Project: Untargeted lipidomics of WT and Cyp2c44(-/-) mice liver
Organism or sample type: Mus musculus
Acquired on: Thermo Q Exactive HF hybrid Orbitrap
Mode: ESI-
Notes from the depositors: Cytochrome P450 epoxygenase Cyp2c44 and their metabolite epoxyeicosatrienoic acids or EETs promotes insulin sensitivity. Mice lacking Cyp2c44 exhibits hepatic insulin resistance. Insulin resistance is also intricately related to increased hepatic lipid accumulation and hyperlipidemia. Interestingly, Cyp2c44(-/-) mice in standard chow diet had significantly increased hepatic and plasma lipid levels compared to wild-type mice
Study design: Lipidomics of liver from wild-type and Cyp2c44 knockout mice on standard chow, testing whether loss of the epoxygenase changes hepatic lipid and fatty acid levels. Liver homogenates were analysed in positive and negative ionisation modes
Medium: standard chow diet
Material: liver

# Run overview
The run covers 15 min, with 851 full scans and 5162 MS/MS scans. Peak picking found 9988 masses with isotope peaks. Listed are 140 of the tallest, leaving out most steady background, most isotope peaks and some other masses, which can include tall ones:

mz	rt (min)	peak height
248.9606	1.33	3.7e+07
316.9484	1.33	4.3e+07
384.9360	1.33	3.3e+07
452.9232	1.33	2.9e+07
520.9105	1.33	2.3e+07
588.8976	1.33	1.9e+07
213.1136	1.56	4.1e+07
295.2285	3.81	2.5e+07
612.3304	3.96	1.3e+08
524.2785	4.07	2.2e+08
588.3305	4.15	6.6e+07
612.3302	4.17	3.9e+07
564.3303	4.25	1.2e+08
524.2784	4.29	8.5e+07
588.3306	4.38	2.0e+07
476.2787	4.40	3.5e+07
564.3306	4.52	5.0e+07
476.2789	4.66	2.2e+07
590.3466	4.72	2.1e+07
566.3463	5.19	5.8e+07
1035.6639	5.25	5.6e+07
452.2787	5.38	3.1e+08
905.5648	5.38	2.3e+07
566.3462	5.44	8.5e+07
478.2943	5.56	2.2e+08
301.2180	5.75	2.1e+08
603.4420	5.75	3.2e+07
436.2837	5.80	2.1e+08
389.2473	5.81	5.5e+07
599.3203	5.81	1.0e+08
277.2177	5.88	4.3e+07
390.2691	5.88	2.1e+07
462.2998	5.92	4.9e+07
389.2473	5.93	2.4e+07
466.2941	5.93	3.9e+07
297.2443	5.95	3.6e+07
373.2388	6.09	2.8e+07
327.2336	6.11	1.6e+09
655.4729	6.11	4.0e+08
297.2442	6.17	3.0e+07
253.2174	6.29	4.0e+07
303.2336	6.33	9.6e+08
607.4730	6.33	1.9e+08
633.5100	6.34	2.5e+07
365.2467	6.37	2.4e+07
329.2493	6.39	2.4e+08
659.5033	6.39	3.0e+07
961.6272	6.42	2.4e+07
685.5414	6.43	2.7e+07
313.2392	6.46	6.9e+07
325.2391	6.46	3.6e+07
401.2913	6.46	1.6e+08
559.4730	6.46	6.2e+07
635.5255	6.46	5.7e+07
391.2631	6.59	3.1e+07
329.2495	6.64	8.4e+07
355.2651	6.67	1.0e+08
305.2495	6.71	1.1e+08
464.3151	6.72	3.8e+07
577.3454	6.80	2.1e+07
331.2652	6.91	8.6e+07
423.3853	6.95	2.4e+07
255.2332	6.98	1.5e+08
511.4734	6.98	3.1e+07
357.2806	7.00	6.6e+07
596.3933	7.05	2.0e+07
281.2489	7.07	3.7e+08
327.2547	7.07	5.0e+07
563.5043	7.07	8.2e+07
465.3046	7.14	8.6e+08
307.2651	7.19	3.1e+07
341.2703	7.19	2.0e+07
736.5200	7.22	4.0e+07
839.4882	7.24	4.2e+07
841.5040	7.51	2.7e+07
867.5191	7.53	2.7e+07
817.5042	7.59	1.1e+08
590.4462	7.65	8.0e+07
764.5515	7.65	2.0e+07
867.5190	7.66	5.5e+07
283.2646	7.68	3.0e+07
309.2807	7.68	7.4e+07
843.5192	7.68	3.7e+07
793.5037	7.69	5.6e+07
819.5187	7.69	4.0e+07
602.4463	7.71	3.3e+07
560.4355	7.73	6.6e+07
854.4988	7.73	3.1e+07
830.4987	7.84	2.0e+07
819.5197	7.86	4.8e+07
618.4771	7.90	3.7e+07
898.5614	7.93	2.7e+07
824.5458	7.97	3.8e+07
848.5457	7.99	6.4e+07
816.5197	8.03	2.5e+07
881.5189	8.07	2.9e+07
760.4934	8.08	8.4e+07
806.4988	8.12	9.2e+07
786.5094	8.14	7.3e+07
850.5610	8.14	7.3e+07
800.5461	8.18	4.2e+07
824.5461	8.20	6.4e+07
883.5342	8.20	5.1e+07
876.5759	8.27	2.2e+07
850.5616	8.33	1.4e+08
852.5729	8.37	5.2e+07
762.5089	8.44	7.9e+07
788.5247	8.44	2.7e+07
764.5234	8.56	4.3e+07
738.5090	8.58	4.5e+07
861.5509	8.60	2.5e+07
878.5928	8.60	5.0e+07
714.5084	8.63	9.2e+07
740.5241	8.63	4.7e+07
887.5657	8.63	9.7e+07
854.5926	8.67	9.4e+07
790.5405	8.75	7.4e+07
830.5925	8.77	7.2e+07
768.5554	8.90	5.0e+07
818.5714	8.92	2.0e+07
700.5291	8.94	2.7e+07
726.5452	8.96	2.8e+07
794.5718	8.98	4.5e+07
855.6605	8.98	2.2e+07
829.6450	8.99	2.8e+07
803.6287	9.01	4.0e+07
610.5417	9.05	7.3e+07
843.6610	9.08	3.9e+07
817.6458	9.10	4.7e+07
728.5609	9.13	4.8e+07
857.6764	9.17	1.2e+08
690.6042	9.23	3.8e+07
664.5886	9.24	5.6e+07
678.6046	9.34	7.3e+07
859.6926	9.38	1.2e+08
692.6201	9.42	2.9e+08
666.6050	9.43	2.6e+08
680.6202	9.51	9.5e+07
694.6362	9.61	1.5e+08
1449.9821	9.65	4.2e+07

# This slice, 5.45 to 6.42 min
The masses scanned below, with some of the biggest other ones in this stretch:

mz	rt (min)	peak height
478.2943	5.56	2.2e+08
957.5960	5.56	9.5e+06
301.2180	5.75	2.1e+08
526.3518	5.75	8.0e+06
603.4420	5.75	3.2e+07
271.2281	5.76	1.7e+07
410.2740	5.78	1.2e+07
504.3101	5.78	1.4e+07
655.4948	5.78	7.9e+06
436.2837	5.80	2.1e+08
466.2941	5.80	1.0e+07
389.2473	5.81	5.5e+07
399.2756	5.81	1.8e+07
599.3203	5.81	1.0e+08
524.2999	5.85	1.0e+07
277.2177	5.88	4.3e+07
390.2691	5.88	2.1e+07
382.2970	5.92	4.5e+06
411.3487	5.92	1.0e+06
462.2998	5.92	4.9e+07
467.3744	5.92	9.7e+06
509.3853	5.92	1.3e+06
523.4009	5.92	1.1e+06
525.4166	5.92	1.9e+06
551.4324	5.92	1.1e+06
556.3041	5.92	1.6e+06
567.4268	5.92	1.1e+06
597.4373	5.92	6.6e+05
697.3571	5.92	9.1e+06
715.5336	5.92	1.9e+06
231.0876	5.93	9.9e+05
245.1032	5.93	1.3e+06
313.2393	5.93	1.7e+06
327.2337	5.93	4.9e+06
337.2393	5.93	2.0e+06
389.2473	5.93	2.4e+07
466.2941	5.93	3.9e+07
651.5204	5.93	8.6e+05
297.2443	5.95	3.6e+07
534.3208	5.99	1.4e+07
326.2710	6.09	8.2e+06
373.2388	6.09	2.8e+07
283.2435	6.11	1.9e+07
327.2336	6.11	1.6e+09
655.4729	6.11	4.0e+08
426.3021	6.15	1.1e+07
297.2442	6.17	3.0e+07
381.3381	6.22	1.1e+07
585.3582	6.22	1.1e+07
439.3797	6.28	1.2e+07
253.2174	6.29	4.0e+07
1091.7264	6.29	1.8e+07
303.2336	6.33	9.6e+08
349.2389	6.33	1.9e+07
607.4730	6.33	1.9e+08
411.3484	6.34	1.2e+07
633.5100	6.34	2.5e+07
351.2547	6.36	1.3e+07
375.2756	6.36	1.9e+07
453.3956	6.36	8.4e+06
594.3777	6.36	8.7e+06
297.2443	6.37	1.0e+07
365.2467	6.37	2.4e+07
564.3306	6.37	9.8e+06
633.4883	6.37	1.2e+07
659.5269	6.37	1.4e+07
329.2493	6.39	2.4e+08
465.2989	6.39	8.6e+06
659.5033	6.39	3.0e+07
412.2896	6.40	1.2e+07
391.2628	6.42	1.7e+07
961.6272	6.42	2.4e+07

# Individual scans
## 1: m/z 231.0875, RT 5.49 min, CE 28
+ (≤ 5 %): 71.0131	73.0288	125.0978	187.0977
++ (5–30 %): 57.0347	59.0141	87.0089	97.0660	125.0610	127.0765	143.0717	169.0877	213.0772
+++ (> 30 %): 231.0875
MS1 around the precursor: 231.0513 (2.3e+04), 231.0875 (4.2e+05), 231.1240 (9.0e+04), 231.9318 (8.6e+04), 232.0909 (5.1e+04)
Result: Composition C10H15O6-; not identified further. Confidence 1.00.
Peaks:
57.0347: C3H5O-
59.0141: C2H3O2-
71.0131: C3H3O2-
73.0288: C3H5O2-
87.0089: C3H3O3-
97.0660: C6H9O-
125.0610: C7H9O2-
125.0978: C8H13O-
127.0765: C7H11O2-
143.0717: C7H11O3- loss of C3H4O3
169.0877: C9H13O3- loss of CH2O3
187.0977: C9H15O4- loss of CO2
213.0772: C10H13O5- loss of H2O
231.0875: C10H15O6- precursor

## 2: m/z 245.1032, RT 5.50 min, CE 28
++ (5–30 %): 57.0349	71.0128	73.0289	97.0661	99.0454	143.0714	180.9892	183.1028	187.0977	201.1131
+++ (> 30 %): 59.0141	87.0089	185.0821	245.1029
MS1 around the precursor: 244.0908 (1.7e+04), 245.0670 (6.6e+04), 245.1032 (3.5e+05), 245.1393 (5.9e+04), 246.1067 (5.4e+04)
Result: Composition C11H17O6-; not identified further. Confidence 1.00.
Peaks:
57.0349: C3H5O-
59.0141: C2H3O2-
73.0289: C3H5O2-
87.0089: C3H3O3-
97.0661: C6H9O-
99.0454: C5H7O2-
143.0714: C7H11O3-
183.1028: C10H15O3- loss of CH2O3
185.0821: C9H13O4- loss of C2H4O2
187.0977: C9H15O4- loss of C2H2O2
201.1131: C10H17O4- loss of CO2
245.1029: C11H17O6- precursor

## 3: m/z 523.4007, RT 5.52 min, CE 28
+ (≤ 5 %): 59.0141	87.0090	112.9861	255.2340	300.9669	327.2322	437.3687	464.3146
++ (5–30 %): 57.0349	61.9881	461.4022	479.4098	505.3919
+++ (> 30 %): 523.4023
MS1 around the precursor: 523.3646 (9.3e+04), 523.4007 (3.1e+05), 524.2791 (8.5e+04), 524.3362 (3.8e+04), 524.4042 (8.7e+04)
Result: Ion formula probably C31H55O6-. Confidence 0.65.
Peaks:
57.0349: C3H5O-
59.0141: C2H3O2-
87.0090: C3H3O3-
255.2340: C16H31O2-
461.4022: C30H53O3- loss of CH2O3
479.4098: C30H55O4- loss of CO2
505.3919: C31H53O5- loss of H2O
523.4023: C31H55O6- precursor

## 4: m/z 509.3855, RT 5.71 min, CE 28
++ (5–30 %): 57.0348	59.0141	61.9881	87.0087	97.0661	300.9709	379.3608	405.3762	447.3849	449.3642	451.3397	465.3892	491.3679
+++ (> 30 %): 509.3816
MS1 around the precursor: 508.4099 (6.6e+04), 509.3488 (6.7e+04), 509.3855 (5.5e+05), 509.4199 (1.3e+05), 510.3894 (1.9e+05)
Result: Losses from the precursor: C2H4O2 to 449.3642. Tentative formulas, best first: C30H53O6-, score 0.67. Under C30H53O6-: peaks explained: 449.3642 C28H49O4-, 447.3849 C29H51O3-, 405.3762 C27H49O2-, 97.0661 C6H9O-, 87.0087 C3H3O3-, 59.0141 C2H3O2-, 57.0348 C3H5O-.

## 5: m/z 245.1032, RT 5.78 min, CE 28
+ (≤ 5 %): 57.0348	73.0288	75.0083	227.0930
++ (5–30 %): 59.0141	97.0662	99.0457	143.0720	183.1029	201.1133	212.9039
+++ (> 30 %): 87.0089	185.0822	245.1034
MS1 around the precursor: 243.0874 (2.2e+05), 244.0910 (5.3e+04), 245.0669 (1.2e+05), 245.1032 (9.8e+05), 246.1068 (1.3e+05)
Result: Composition C11H17O6-; not identified further. Confidence 1.00.
Peaks:
57.0348: C3H5O-
59.0141: C2H3O2-
87.0089: C3H3O3-
97.0662: C6H9O-
99.0457: C5H7O2-
143.0720: C7H11O3-
183.1029: C10H15O3- loss of CH2O3
185.0822: C9H13O4- loss of C2H4O2
201.1133: C10H17O4- loss of CO2
245.1034: C11H17O6- precursor

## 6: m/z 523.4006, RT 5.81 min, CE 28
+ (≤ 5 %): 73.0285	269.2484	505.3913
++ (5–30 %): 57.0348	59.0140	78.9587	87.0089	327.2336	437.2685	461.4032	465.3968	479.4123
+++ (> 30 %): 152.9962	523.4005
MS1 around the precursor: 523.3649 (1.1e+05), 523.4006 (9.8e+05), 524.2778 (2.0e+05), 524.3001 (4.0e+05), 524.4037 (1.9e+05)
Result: Losses from the precursor: CO2 to 479.4123. Tentative formulas, best first: C25H56N4O5P-, score 0.59. The first would be C25H57N4O5P as [M-H]-. Under C25H56N4O5P-: assigned product ions: 505.3913 C25H54N4O4P-, 479.4123 C24H56N4O3P-, 269.2484 C17H33O2-, 152.9962 C3H6O5P-, 78.9587 O3P-, 59.0140 C2H3O2-, 57.0348 C3H5O-.

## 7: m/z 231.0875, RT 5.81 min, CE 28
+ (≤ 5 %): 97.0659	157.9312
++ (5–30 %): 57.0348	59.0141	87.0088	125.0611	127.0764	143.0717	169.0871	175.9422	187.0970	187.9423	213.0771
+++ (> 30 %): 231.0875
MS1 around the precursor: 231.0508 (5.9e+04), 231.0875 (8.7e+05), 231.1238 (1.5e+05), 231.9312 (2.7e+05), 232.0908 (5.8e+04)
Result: Composition C10H15O6-; not identified further. Confidence 0.99.
Peaks:
57.0348: C3H5O-
59.0141: C2H3O2-
87.0088: C3H3O3-
97.0659: C6H9O-
125.0611: C7H9O2-
127.0764: C7H11O2-
143.0717: C7H11O3- loss of C3H4O3
169.0871: C9H13O3- loss of CH2O3
187.0970: C9H15O4- loss of CO2
213.0771: C10H13O5- loss of H2O
231.0875: C10H15O6- precursor

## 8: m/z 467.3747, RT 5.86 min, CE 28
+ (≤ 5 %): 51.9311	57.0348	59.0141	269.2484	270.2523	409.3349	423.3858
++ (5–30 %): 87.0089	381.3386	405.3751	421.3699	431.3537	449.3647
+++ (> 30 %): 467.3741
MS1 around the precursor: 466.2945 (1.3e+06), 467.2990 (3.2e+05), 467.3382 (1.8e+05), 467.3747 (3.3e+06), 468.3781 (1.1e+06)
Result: Composition C28H51O5-; not identified further. Confidence 0.99.
Peaks:
57.0348: C3H5O-
59.0141: C2H3O2-
87.0089: C3H3O3-
269.2484: C17H33O2-
381.3386: C24H45O3- loss of C4H6O2
405.3751: C27H49O2- loss of CH2O3
421.3699: C27H49O3- loss of CH2O2
423.3858: C27H51O3- loss of CO2
431.3537: C28H47O3- loss of 2 H2O
449.3647: C28H49O4- loss of H2O
467.3741: C28H51O5- precursor

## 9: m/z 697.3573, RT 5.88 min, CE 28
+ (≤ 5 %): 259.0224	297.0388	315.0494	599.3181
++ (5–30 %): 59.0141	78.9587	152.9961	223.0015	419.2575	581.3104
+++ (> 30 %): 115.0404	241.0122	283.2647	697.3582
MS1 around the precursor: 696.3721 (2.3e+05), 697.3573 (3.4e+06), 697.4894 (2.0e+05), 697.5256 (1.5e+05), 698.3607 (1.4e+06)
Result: A weak lead: PI 23:1;O, C32H59O14P, [M-H]-. Confidence 0.89.
Peaks:
59.0141: C2H3O2-
78.9587: O3P-
115.0404: C5H7O3-
152.9961: C3H6O5P-
223.0015: C6H8O7P-
241.0122: C6H10O8P-
283.2647: C18H35O2-
297.0388: C9H14O9P-
315.0494: C9H16O10P-
419.2575: C21H40O6P-
581.3104: C27H50O11P-
697.3582: C32H58O14P- precursor

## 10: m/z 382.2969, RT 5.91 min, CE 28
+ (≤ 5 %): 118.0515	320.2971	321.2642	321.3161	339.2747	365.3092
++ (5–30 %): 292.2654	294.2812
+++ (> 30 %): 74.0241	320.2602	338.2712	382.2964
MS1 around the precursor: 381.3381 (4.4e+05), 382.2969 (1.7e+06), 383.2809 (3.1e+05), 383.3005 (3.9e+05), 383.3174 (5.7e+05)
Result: Probably FA 18:1 amide of threonine, C22H41NO4, as [M-H]-. Confidence 0.79.
Peaks:
74.0241: C2H4NO2-
118.0515: C4H8NO3-
292.2654: C19H34NO- loss of C3H6O3
294.2812: C19H36NO- loss of C3H4O3
320.2602: C20H34NO2- loss of C2H6O2
338.2712: C20H36NO3- loss of C2H4O
382.2964: C22H40NO4- precursor

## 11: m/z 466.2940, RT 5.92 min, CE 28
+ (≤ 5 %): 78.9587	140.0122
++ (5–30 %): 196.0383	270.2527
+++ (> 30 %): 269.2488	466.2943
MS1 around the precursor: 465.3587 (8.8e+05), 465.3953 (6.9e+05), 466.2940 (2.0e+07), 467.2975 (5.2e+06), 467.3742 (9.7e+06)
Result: A weak lead: FA 18:1 amide of tyrosine, C27H43NO4, [M+Na-2H]-. Another ion of the same compound would help confirm this. Confidence 0.59.
Peaks:
196.0383: C10H7NNaO2-
269.2488: C17H33O2-
466.2943: C27H41NNaO4- precursor

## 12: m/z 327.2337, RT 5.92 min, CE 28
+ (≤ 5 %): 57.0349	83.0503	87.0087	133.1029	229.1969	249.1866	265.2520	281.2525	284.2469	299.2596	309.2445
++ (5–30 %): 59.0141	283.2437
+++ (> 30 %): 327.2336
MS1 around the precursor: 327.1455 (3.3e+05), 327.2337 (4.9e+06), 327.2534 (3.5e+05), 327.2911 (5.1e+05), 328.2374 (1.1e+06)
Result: [M-H]- of FA 22:6, C22H32O2. Confidence 0.91.
Peaks:
57.0349: C3H5O-
59.0141: C2H3O2-
83.0503: C5H7O-
229.1969: C17H25- loss of C5H6O2
249.1866: C16H25O2- loss of C6H6
283.2437: C21H31- loss of CO2
327.2336: C22H31O2- precursor

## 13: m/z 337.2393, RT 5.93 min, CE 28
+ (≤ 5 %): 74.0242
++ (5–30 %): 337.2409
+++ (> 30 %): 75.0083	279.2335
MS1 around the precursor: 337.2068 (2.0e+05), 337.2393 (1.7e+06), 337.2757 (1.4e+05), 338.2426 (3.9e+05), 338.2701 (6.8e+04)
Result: Composition C20H33O4-; not identified further. Confidence 0.98.
Peaks:
75.0083: C2H3O3-
279.2335: C18H31O2- loss of C2H2O2
337.2409: C20H33O4- precursor

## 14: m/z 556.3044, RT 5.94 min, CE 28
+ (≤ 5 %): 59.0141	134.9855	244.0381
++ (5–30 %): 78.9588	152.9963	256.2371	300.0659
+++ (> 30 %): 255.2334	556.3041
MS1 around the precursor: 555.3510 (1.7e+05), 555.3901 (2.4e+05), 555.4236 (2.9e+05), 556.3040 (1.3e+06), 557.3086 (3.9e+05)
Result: A weak lead: PE 21:1, C26H50NO8P, [M+Na-2H]-. Another ion of the same compound would help confirm this. Confidence 0.66.
Peaks:
78.9588: O3P-
255.2334: C16H31O2-
556.3041: C26H48NNaO8P- precursor

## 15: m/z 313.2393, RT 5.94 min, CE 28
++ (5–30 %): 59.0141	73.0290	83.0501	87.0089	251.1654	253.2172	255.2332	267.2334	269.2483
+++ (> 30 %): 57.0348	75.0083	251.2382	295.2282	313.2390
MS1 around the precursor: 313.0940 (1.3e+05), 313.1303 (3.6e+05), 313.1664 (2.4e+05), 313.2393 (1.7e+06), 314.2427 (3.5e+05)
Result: Composition C18H33O4-; not identified further. Confidence 0.99.
Peaks:
57.0348: C3H5O-
59.0141: C2H3O2-
73.0290: C3H5O2-
75.0083: C2H3O3-
83.0501: C5H7O-
87.0089: C3H3O3-
251.1654: C15H23O3-
251.2382: C17H31O- loss of CH2O3
253.2172: C16H29O2- loss of C2H4O2
255.2332: C16H31O2- loss of C2H2O2
267.2334: C17H31O2- loss of CH2O2
269.2483: C17H33O2- loss of CO2
295.2282: C18H31O3- loss of H2O
313.2390: C18H33O4- precursor

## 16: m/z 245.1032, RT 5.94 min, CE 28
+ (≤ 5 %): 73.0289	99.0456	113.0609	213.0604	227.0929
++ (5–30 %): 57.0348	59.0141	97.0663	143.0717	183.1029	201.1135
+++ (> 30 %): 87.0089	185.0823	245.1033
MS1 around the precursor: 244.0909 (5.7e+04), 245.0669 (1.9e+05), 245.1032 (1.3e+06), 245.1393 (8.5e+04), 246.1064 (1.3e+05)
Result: Composition C11H17O6-; not identified further. Confidence 1.00.
Peaks:
57.0348: C3H5O-
59.0141: C2H3O2-
87.0089: C3H3O3-
97.0663: C6H9O-
99.0456: C5H7O2-
143.0717: C7H11O3-
183.1029: C10H15O3- loss of CH2O3
185.0823: C9H13O4- loss of C2H4O2
201.1135: C10H17O4- loss of CO2
245.1033: C11H17O6- precursor

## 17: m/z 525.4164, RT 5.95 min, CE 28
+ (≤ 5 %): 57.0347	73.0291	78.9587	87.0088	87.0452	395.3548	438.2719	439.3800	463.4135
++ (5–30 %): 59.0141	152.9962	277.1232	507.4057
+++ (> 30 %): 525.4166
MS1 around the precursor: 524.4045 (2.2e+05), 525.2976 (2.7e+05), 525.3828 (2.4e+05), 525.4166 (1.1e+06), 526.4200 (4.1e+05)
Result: Ion formula probably C31H57O6-. Confidence 0.67.
Peaks:
57.0347: C3H5O-
59.0141: C2H3O2-
73.0291: C3H5O2-
87.0088: C3H3O3-
87.0452: C4H7O2-
395.3548: C25H47O3-
439.3800: C27H51O4- loss of C4H6O2
507.4057: C31H55O5- loss of H2O
525.4166: C31H57O6- precursor

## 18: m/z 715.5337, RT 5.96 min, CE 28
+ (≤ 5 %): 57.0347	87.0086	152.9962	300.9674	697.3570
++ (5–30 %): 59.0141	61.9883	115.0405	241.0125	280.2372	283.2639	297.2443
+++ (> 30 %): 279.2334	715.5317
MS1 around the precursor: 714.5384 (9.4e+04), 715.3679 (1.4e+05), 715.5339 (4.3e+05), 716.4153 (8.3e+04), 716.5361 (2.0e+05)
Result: Small ions: 115.0405 C5H7O3-, 59.0141 C2H3O2-.

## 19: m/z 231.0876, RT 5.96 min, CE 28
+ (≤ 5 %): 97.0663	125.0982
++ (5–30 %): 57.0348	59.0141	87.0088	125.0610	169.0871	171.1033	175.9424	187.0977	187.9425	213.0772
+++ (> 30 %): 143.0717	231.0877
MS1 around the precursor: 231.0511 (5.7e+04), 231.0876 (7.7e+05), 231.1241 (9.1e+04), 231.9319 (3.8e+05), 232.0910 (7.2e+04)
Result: Composition C10H15O6-; not identified further. Confidence 0.99.
Peaks:
57.0348: C3H5O-
59.0141: C2H3O2-
87.0088: C3H3O3-
97.0663: C6H9O-
125.0610: C7H9O2-
125.0982: C8H13O-
143.0717: C7H11O3- loss of C3H4O3
169.0871: C9H13O3- loss of CH2O3
187.0977: C9H15O4- loss of CO2
213.0772: C10H13O5- loss of H2O
231.0877: C10H15O6- precursor

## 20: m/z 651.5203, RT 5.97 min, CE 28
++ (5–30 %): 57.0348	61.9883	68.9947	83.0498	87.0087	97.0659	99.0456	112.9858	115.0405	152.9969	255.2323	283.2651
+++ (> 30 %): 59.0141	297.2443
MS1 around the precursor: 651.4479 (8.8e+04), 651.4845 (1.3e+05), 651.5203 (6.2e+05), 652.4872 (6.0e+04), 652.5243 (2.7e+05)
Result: Ion formula probably C39H71O7-. Confidence 0.74.
Peaks:
57.0348: C3H5O-
59.0141: C2H3O2-
83.0498: C5H7O-
87.0087: C3H3O3-
97.0659: C6H9O-
99.0456: C5H7O2-
115.0405: C5H7O3-
255.2323: C16H31O2-
283.2651: C18H35O2-
297.2443: C18H33O3-

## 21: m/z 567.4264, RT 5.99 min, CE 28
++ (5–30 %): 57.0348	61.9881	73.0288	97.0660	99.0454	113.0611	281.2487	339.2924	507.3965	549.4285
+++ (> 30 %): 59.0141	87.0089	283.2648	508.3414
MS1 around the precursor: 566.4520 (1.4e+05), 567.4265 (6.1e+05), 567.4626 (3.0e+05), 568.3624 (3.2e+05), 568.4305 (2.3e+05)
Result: Tentative formulas, best first: C33H59O7-, score 0.87. Under C33H59O7-: fragments: 339.2924 C21H39O3-, 283.2648 C18H35O2-, 281.2487 C18H33O2-, 113.0611 C6H9O2-, 99.0454 C5H7O2-, 97.0660 C6H9O-, 87.0089 C3H3O3-, 73.0288 C3H5O2-, 59.0141 C2H3O2-, 57.0348 C3H5O-.

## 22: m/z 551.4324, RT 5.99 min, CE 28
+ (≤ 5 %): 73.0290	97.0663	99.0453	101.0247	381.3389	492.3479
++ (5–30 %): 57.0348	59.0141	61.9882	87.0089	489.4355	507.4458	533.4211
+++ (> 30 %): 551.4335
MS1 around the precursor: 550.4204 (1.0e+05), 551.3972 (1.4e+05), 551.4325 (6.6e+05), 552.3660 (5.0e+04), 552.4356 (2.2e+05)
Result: Composition C33H59O6-; not identified further. Confidence 0.93.
Peaks:
57.0348: C3H5O-
59.0141: C2H3O2-
73.0290: C3H5O2-
87.0089: C3H3O3-
97.0663: C6H9O-
99.0453: C5H7O2-
101.0247: C4H5O3-
381.3389: C24H45O3-
533.4211: C33H57O5- loss of H2O
551.4335: C33H59O6- precursor

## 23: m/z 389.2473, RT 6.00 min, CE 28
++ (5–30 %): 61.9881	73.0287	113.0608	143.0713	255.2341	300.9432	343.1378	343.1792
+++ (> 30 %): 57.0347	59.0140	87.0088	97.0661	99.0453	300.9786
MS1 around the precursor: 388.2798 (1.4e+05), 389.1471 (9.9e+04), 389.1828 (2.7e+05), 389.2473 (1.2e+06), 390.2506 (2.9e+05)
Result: Small ions: 143.0713 C7H11O3-, 113.0608 C6H9O2-, 99.0453 C5H7O2-, 97.0661 C6H9O-, 87.0088 C3H3O3-, 59.0140 C2H3O2-, 57.0347 C3H5O-.

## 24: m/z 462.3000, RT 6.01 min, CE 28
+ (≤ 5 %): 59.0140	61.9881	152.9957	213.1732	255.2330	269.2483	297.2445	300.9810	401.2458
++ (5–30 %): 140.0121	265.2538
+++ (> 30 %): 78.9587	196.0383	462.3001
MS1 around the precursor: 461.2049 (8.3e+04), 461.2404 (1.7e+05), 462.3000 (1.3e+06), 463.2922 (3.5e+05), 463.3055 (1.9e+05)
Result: Composition C23H45NO6P-; not identified further. Confidence 1.00. Class: Glycerophospholipids.
Peaks:
78.9587: O3P-
140.0121: C2H7NO4P-
152.9957: C3H6O5P-
196.0383: C5H11NO5P-
255.2330: C16H31O2-
265.2538: C18H33O-
269.2483: C17H33O2-
401.2458: C21H38O5P- loss of C2H7NO
462.3001: C23H45NO6P- precursor

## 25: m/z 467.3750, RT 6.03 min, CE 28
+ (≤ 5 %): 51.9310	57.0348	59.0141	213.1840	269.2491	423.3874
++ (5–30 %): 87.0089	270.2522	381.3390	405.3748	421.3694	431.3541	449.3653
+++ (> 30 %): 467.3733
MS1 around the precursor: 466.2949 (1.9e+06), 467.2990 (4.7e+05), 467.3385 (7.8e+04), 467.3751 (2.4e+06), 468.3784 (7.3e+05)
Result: Composition C28H51O5-; not identified further. Confidence 0.99.
Peaks:
57.0348: C3H5O-
59.0141: C2H3O2-
87.0089: C3H3O3-
269.2491: C17H33O2-
381.3390: C24H45O3- loss of C4H6O2
405.3748: C27H49O2- loss of CH2O3
421.3694: C27H49O3- loss of CH2O2
431.3541: C28H47O3- loss of 2 H2O
449.3653: C28H49O4- loss of H2O
467.3733: C28H51O5- precursor

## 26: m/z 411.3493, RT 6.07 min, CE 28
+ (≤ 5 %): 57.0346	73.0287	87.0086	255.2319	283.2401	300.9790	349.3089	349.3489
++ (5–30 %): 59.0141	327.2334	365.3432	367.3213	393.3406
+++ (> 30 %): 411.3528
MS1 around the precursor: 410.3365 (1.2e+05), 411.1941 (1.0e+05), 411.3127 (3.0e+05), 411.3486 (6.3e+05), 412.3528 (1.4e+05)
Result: Losses from the precursor: CH2O2 to 365.3432. Small ions: 87.0086 C3H3O3-, 59.0141 C2H3O2-, 57.0346 C3H5O-.

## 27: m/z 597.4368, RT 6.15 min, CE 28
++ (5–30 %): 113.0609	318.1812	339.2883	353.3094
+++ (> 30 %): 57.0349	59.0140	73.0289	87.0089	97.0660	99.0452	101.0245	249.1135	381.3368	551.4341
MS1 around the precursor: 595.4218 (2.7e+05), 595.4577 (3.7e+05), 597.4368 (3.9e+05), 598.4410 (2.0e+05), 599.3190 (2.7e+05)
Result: Composition C34H61O8-; not identified further. Another ion of the same compound would help confirm this. Confidence 0.91.
Peaks:
57.0349: C3H5O-
59.0140: C2H3O2-
73.0289: C3H5O2-
87.0089: C3H3O3-
97.0660: C6H9O-
99.0452: C5H7O2-
101.0245: C4H5O3-
113.0609: C6H9O2-
249.1135: C14H17O4-
381.3368: C24H45O3-
551.4341: C33H59O6- loss of CH2O2

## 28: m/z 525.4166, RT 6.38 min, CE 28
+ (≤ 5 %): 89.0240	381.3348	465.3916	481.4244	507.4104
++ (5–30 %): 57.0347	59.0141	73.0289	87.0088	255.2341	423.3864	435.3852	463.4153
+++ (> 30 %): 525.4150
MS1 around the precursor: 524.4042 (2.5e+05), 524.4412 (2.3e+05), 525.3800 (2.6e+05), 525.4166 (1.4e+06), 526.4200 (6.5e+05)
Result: Composition C31H57O6-; not identified further. Confidence 0.98.
Peaks:
57.0347: C3H5O-
59.0141: C2H3O2-
73.0289: C3H5O2-
87.0088: C3H3O3-
89.0240: C3H5O3-
255.2341: C16H31O2-
423.3864: C27H51O3-
435.3852: C28H51O3- loss of C3H6O3
463.4153: C30H55O3- loss of CH2O3
525.4150: C31H57O6- precursor

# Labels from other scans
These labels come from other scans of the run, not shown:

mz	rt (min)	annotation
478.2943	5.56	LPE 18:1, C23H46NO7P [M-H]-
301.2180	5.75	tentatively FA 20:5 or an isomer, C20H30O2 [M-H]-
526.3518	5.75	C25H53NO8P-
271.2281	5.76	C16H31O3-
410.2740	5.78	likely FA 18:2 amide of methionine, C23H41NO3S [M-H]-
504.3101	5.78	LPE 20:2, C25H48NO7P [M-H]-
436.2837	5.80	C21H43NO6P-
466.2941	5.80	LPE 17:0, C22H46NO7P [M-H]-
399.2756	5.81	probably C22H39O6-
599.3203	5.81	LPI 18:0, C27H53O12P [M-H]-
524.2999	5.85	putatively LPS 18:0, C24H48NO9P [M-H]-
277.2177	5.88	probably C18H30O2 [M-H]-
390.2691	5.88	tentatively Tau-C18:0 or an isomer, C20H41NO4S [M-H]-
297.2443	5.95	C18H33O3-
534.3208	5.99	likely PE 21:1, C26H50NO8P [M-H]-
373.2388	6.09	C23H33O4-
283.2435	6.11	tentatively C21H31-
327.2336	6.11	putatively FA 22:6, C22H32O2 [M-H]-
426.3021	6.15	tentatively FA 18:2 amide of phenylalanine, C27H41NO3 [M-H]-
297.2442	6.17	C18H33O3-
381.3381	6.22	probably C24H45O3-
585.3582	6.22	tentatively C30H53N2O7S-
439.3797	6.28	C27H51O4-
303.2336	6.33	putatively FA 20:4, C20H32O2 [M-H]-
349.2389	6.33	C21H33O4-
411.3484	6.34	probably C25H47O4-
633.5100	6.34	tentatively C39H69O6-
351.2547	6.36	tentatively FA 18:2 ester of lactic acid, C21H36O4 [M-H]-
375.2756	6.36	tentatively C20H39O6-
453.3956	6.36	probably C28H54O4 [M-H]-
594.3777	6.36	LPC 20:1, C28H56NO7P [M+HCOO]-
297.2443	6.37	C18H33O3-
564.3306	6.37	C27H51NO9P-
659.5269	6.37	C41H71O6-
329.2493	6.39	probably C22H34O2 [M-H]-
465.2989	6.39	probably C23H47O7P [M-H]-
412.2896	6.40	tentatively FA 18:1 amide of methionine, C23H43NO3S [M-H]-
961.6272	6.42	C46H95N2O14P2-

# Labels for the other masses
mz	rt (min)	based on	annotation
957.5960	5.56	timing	probably [2M-H]- of the molecule that gives 478.2943 (LPE 18:1)
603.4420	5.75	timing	probably [2M-H]- of the molecule that gives 301.2180 (tentatively FA 20:5 or an isomer)
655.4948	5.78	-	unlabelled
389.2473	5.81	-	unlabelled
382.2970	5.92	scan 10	likely FA 18:1 amide of threonine, C22H41NO4 [M-H]-
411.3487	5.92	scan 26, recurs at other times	unlabelled (perhaps background, or a peak's tail)
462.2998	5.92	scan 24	C23H45NO6P-
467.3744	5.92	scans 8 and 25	C28H51O5-
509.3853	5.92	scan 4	unlabelled
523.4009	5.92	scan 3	tentatively C31H55O6-
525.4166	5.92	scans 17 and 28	tentatively C31H57O6-
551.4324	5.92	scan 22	C33H59O6-
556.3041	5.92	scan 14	tentatively PE 21:1, C26H50NO8P [M+Na-2H]-
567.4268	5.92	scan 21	unlabelled
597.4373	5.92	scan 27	probably C34H61O8-
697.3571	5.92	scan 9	tentatively PI 23:1;O, C32H59O14P [M-H]-
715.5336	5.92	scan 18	unlabelled
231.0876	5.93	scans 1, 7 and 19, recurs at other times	C10H15O6- (perhaps background, or a peak's tail)
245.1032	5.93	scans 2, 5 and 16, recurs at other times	C11H17O6- (perhaps background, or a peak's tail)
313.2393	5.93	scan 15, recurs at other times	C18H33O4- (perhaps background, or a peak's tail)
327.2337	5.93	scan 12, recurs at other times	FA 22:6, C22H32O2 [M-H]- (perhaps background, or a peak's tail)
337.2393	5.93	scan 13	C20H33O4-
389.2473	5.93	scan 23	unlabelled
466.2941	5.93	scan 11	tentatively FA 18:1 amide of tyrosine, C27H43NO4 [M+Na-2H]-
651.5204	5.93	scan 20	tentatively C39H71O7-
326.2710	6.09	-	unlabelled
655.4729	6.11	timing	probably [2M-H]- of the molecule that gives 327.2336 (putatively FA 22:6)
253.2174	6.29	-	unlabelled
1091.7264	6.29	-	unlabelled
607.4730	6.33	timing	probably [2M-H]- of the molecule that gives 303.2336 (putatively FA 20:4)
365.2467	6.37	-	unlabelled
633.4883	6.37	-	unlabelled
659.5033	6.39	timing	probably [2M-H]- of the molecule that gives 329.2493 (C22H34O2)
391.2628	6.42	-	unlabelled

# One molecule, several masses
- At 5.56 min, 2 masses probably come from one molecule, LPE 18:1 (C23H46NO7P): 478.2943 [M-H]- and 957.5960 [2M-H]-.
- At 5.75 min, 2 masses probably come from one molecule, tentatively FA 20:5 or an isomer (C20H30O2): 301.2180 [M-H]- and 603.4420 [2M-H]-.
- At 6.11 min, 2 masses probably come from one molecule, putatively FA 22:6 (C22H32O2): 327.2336 [M-H]- and 655.4729 [2M-H]-.
- At 6.33 min, 2 masses probably come from one molecule, putatively FA 20:4 (C20H32O2): 303.2336 [M-H]- and 607.4730 [2M-H]-.
- At 6.39 min, 2 masses probably come from one molecule, C22H34O2: 329.2493 [M-H]- and 659.5033 [2M-H]-.